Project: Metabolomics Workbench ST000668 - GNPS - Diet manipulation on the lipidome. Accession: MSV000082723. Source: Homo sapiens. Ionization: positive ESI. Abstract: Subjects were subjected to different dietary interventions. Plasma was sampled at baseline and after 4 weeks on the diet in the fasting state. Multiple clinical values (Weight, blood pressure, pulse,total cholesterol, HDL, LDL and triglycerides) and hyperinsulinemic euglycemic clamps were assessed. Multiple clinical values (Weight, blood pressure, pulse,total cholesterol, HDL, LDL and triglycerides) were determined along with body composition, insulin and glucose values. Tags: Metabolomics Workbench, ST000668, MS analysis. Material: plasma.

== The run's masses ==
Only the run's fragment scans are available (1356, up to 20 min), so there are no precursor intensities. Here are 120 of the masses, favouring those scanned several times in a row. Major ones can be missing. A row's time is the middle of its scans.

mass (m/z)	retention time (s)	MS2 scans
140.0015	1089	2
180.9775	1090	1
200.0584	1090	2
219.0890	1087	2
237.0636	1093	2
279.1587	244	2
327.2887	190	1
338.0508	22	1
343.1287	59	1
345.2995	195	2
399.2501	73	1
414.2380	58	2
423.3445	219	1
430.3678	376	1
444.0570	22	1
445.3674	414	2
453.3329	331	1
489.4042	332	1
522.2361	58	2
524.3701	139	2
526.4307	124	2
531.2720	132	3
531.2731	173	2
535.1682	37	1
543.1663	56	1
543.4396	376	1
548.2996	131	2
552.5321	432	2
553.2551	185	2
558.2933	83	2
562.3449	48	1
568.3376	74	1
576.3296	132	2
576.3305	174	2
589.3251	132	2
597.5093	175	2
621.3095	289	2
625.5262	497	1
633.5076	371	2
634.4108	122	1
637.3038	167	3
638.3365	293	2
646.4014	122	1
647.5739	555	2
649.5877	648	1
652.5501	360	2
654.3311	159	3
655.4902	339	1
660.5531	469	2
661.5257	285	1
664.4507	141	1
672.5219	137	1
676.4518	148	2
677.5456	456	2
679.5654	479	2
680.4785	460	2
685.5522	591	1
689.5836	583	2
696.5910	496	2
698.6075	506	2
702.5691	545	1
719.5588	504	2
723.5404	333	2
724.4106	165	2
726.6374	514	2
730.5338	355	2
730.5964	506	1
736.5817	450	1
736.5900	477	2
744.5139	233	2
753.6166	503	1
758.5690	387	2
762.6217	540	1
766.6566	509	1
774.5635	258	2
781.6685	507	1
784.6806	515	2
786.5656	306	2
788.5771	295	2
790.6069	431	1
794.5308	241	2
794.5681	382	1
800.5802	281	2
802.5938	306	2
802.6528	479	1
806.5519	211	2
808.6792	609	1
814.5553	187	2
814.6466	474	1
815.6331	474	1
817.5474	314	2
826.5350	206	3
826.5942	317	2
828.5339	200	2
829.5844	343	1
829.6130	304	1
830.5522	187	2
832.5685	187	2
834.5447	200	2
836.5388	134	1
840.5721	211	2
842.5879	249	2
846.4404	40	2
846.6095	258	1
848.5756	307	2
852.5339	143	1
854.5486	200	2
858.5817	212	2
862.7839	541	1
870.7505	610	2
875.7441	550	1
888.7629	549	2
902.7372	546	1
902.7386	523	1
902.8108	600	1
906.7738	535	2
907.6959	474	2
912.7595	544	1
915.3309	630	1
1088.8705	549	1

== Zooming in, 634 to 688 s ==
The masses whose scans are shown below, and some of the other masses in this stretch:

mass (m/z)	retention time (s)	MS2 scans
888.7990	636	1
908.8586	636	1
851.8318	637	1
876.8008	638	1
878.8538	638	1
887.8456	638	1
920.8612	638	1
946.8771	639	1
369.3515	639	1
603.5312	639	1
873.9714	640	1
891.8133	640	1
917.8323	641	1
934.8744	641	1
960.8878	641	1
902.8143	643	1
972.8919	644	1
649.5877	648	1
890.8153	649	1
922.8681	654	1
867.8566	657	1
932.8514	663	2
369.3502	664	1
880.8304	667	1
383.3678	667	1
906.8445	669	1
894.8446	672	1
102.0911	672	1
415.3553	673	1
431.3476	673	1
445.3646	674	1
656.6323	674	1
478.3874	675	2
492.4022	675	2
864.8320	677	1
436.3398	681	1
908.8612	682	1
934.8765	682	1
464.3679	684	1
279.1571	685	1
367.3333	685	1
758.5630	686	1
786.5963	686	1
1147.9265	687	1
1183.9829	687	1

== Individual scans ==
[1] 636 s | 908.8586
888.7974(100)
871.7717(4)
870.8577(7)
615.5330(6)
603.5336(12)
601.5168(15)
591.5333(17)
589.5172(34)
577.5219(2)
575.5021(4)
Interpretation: Tentative composition C57H114NO6+. Some main peaks are unassigned, so the spectrum may be mixed.

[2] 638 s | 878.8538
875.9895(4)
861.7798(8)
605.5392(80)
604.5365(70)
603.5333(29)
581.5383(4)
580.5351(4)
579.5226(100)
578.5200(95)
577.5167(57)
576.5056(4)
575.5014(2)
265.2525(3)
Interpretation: Tentative composition C56H112NO5+. Some main peaks are unassigned, so the spectrum may be mixed.

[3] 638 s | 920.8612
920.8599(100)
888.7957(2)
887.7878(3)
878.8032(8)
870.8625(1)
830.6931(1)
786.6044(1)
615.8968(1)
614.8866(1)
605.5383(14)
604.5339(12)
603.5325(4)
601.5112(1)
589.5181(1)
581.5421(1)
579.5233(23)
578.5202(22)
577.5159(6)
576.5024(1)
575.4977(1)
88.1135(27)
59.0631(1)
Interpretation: Tentative composition C58H114NO6+. A better scan would help confirm this.

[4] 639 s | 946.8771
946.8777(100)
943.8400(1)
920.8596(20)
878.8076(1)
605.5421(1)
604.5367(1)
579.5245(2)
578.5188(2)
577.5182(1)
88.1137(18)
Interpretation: Tentative composition C60H116NO6+. A better scan would help confirm this.
Peaks: 946.8777 precursor; 920.8596 C58H114NO6+ loss of C2H2

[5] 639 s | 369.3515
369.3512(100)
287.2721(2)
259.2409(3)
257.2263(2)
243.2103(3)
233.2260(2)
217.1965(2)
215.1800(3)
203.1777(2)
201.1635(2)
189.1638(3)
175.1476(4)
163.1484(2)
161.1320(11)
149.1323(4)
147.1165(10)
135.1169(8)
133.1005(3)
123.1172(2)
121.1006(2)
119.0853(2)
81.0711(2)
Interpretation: Ion formula C27H45+; adduct and structure open.
Peaks: 369.3512 precursor; 287.2721 C21H35+ loss of C6H10; 259.2409 C19H31+; 257.2263 C19H29+; 243.2103 C18H27+; 233.2260 C17H29+; 215.1800 C16H23+; 201.1635 C15H21+; 189.1638 C14H21+; 175.1476 C13H19+; 163.1484 C12H19+; 161.1320 C12H17+; 149.1323 C11H17+; 147.1165 C11H15+; 135.1169 C10H15+; 133.1005 C10H13+; 123.1172 C9H15+; 121.1006 C9H13+; 119.0853 C9H11+

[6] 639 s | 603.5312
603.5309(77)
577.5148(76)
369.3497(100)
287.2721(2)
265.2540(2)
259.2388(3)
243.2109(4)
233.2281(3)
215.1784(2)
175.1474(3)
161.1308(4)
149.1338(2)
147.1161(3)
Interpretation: Candidate ion formulas, none certain: C39H71O4+ 0.62. Top candidate: [M+H]+ of C39H70O4. If C39H71O4+: assigned ions: 577.5148 C37H69O4+, 369.3497 C27H45+.

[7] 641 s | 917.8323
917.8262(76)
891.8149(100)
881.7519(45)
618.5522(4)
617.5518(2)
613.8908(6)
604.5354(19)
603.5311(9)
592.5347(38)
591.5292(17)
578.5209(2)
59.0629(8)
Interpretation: Tentative composition C58H110NO6+. The selected precursor is its M+1 isotope peak.

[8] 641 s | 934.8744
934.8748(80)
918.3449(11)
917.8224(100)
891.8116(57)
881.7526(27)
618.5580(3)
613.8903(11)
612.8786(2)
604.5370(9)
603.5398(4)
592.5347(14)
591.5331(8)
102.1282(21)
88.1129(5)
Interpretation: Tentative composition C59H116NO6+. Some main peaks are unassigned, so the spectrum may be mixed.

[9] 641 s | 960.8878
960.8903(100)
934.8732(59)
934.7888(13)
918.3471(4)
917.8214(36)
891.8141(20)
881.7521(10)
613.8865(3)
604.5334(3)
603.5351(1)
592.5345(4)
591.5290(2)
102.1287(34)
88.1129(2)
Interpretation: Ion formula C61H118NO6+; adduct and structure open. A better scan would help confirm this.

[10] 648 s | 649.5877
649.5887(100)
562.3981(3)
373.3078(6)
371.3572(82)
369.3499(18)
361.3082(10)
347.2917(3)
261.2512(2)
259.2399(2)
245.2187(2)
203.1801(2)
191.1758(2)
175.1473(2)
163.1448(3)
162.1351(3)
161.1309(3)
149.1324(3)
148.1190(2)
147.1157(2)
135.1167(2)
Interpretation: Ion formula C45H77O2+; adduct and structure open. A better scan would help confirm this.

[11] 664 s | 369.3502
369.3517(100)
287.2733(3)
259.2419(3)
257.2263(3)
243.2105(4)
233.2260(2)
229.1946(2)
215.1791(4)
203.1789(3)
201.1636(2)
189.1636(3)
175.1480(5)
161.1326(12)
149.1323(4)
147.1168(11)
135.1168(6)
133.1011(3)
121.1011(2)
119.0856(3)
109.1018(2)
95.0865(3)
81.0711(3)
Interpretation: Ion formula C27H45+; adduct and structure open. Likely class: Steroids and steroid derivatives.
Peaks: 369.3517 precursor; 287.2733 C21H35+ loss of C6H10; 259.2419 C19H31+; 257.2263 C19H29+; 243.2105 C18H27+; 233.2260 C17H29+; 229.1946 C17H25+; 215.1791 C16H23+; 203.1789 C15H23+; 201.1636 C15H21+; 189.1636 C14H21+; 175.1480 C13H19+; 161.1326 C12H17+; 149.1323 C11H17+; 147.1168 C11H15+; 135.1168 C10H15+; 133.1011 C10H13+; 121.1011 C9H13+; 119.0856 C9H11+; 109.1018 C8H13+

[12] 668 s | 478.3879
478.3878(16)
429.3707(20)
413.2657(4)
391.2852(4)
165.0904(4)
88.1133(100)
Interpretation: Tentative composition C29H52NO4+. A better scan would help confirm this.

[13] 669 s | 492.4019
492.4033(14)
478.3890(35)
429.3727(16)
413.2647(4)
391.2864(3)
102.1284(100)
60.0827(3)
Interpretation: Candidate ion formulas, none certain: C30H54NO4+ 0.59. Top candidate: [M+H]+ of C30H53NO4. If C30H54NO4+: peaks explained: 478.3890 C29H52NO4+, 429.3727 C29H49O2+, 102.1284 C6H16N+.

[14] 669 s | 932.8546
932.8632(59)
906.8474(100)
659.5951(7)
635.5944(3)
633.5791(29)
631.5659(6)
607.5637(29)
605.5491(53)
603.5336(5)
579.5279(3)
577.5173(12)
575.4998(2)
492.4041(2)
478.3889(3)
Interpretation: Ion formula C59H114NO6+; adduct and structure open. Likely class: Glycerolipids.
Peaks: 932.8632 precursor; 906.8474 C57H112NO6+ loss of C2H2; 659.5951 C43H79O4+; 633.5791 C41H77O4+; 631.5659 C41H75O4+; 607.5637 C39H75O4+; 605.5491 C39H73O4+; 603.5336 C39H71O4+; 577.5173 C37H69O4+

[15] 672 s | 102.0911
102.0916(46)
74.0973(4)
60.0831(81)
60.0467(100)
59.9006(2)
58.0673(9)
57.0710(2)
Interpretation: Tentative composition C5H12NO+.

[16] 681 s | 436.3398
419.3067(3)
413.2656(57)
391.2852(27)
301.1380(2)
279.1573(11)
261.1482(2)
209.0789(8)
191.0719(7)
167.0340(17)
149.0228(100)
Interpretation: Ion C26H46NO4+, likely [M+NH4]+ of C26H42O4; structure open. A better scan would help confirm this.
Peaks: 391.2852 C24H39O4+ loss of C2H7N; 279.1573 C16H23O4+; 167.0340 C8H7O4+; 149.0228 C8H5O3+

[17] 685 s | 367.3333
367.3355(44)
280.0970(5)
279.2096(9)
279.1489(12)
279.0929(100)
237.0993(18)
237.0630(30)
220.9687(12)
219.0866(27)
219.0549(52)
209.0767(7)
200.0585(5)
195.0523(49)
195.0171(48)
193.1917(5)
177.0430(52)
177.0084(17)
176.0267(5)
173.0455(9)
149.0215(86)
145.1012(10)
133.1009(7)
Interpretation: Small ions: 145.1012 C11H13+, 133.1009 C10H13+.

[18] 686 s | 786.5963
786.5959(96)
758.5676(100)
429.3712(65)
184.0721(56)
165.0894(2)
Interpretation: phosphatidylcholine; PC 36:2; C44H84NO8P; [M+H]+.
Peaks: 786.5959 precursor; 758.5676 C42H81NO8P+ loss of C2H4; 429.3712 C29H49O2+

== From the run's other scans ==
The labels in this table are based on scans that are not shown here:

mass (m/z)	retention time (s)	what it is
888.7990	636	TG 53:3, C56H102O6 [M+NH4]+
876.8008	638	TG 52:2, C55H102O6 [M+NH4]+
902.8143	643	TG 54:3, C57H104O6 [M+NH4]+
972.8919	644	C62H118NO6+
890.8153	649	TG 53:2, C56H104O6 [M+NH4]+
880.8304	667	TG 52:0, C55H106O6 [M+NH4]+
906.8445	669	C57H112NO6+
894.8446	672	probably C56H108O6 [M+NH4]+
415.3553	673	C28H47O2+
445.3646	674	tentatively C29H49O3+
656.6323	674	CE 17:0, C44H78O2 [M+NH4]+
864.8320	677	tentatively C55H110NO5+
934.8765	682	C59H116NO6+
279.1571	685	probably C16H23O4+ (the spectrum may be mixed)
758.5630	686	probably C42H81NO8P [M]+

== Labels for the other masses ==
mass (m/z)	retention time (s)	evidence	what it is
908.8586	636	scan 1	tentatively C57H114NO6+ (the spectrum may be mixed)
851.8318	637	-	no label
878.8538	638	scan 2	tentatively C56H112NO5+ (the spectrum may be mixed)
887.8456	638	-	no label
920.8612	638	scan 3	tentatively C58H114NO6+
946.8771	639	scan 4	tentatively C60H116NO6+
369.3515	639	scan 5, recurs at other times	C27H45+ (perhaps background, or a peak's tail)
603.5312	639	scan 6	no label
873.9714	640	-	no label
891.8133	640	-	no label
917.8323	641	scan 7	perhaps an isotope peak of C58H110NO6+
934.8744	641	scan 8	tentatively C59H116NO6+ (the spectrum may be mixed)
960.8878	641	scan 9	probably C61H118NO6+
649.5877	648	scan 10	probably C45H77O2+
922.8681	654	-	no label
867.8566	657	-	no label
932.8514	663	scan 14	C59H114NO6+
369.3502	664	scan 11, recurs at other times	C27H45+ (perhaps background, or a peak's tail)
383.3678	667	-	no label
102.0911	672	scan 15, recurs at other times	tentatively C5H12NO+ (perhaps background, or a peak's tail)
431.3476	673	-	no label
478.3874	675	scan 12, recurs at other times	tentatively C29H52NO4+ (perhaps background, or a peak's tail)
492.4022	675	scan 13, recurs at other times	no label (perhaps background, or a peak's tail)
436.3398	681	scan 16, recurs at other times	probably C26H42O4 [M+NH4]+ (perhaps background, or a peak's tail)
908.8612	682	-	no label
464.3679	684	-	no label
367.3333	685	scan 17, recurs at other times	no label (perhaps background, or a peak's tail)
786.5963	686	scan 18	PC 36:2, C44H84NO8P [M+H]+
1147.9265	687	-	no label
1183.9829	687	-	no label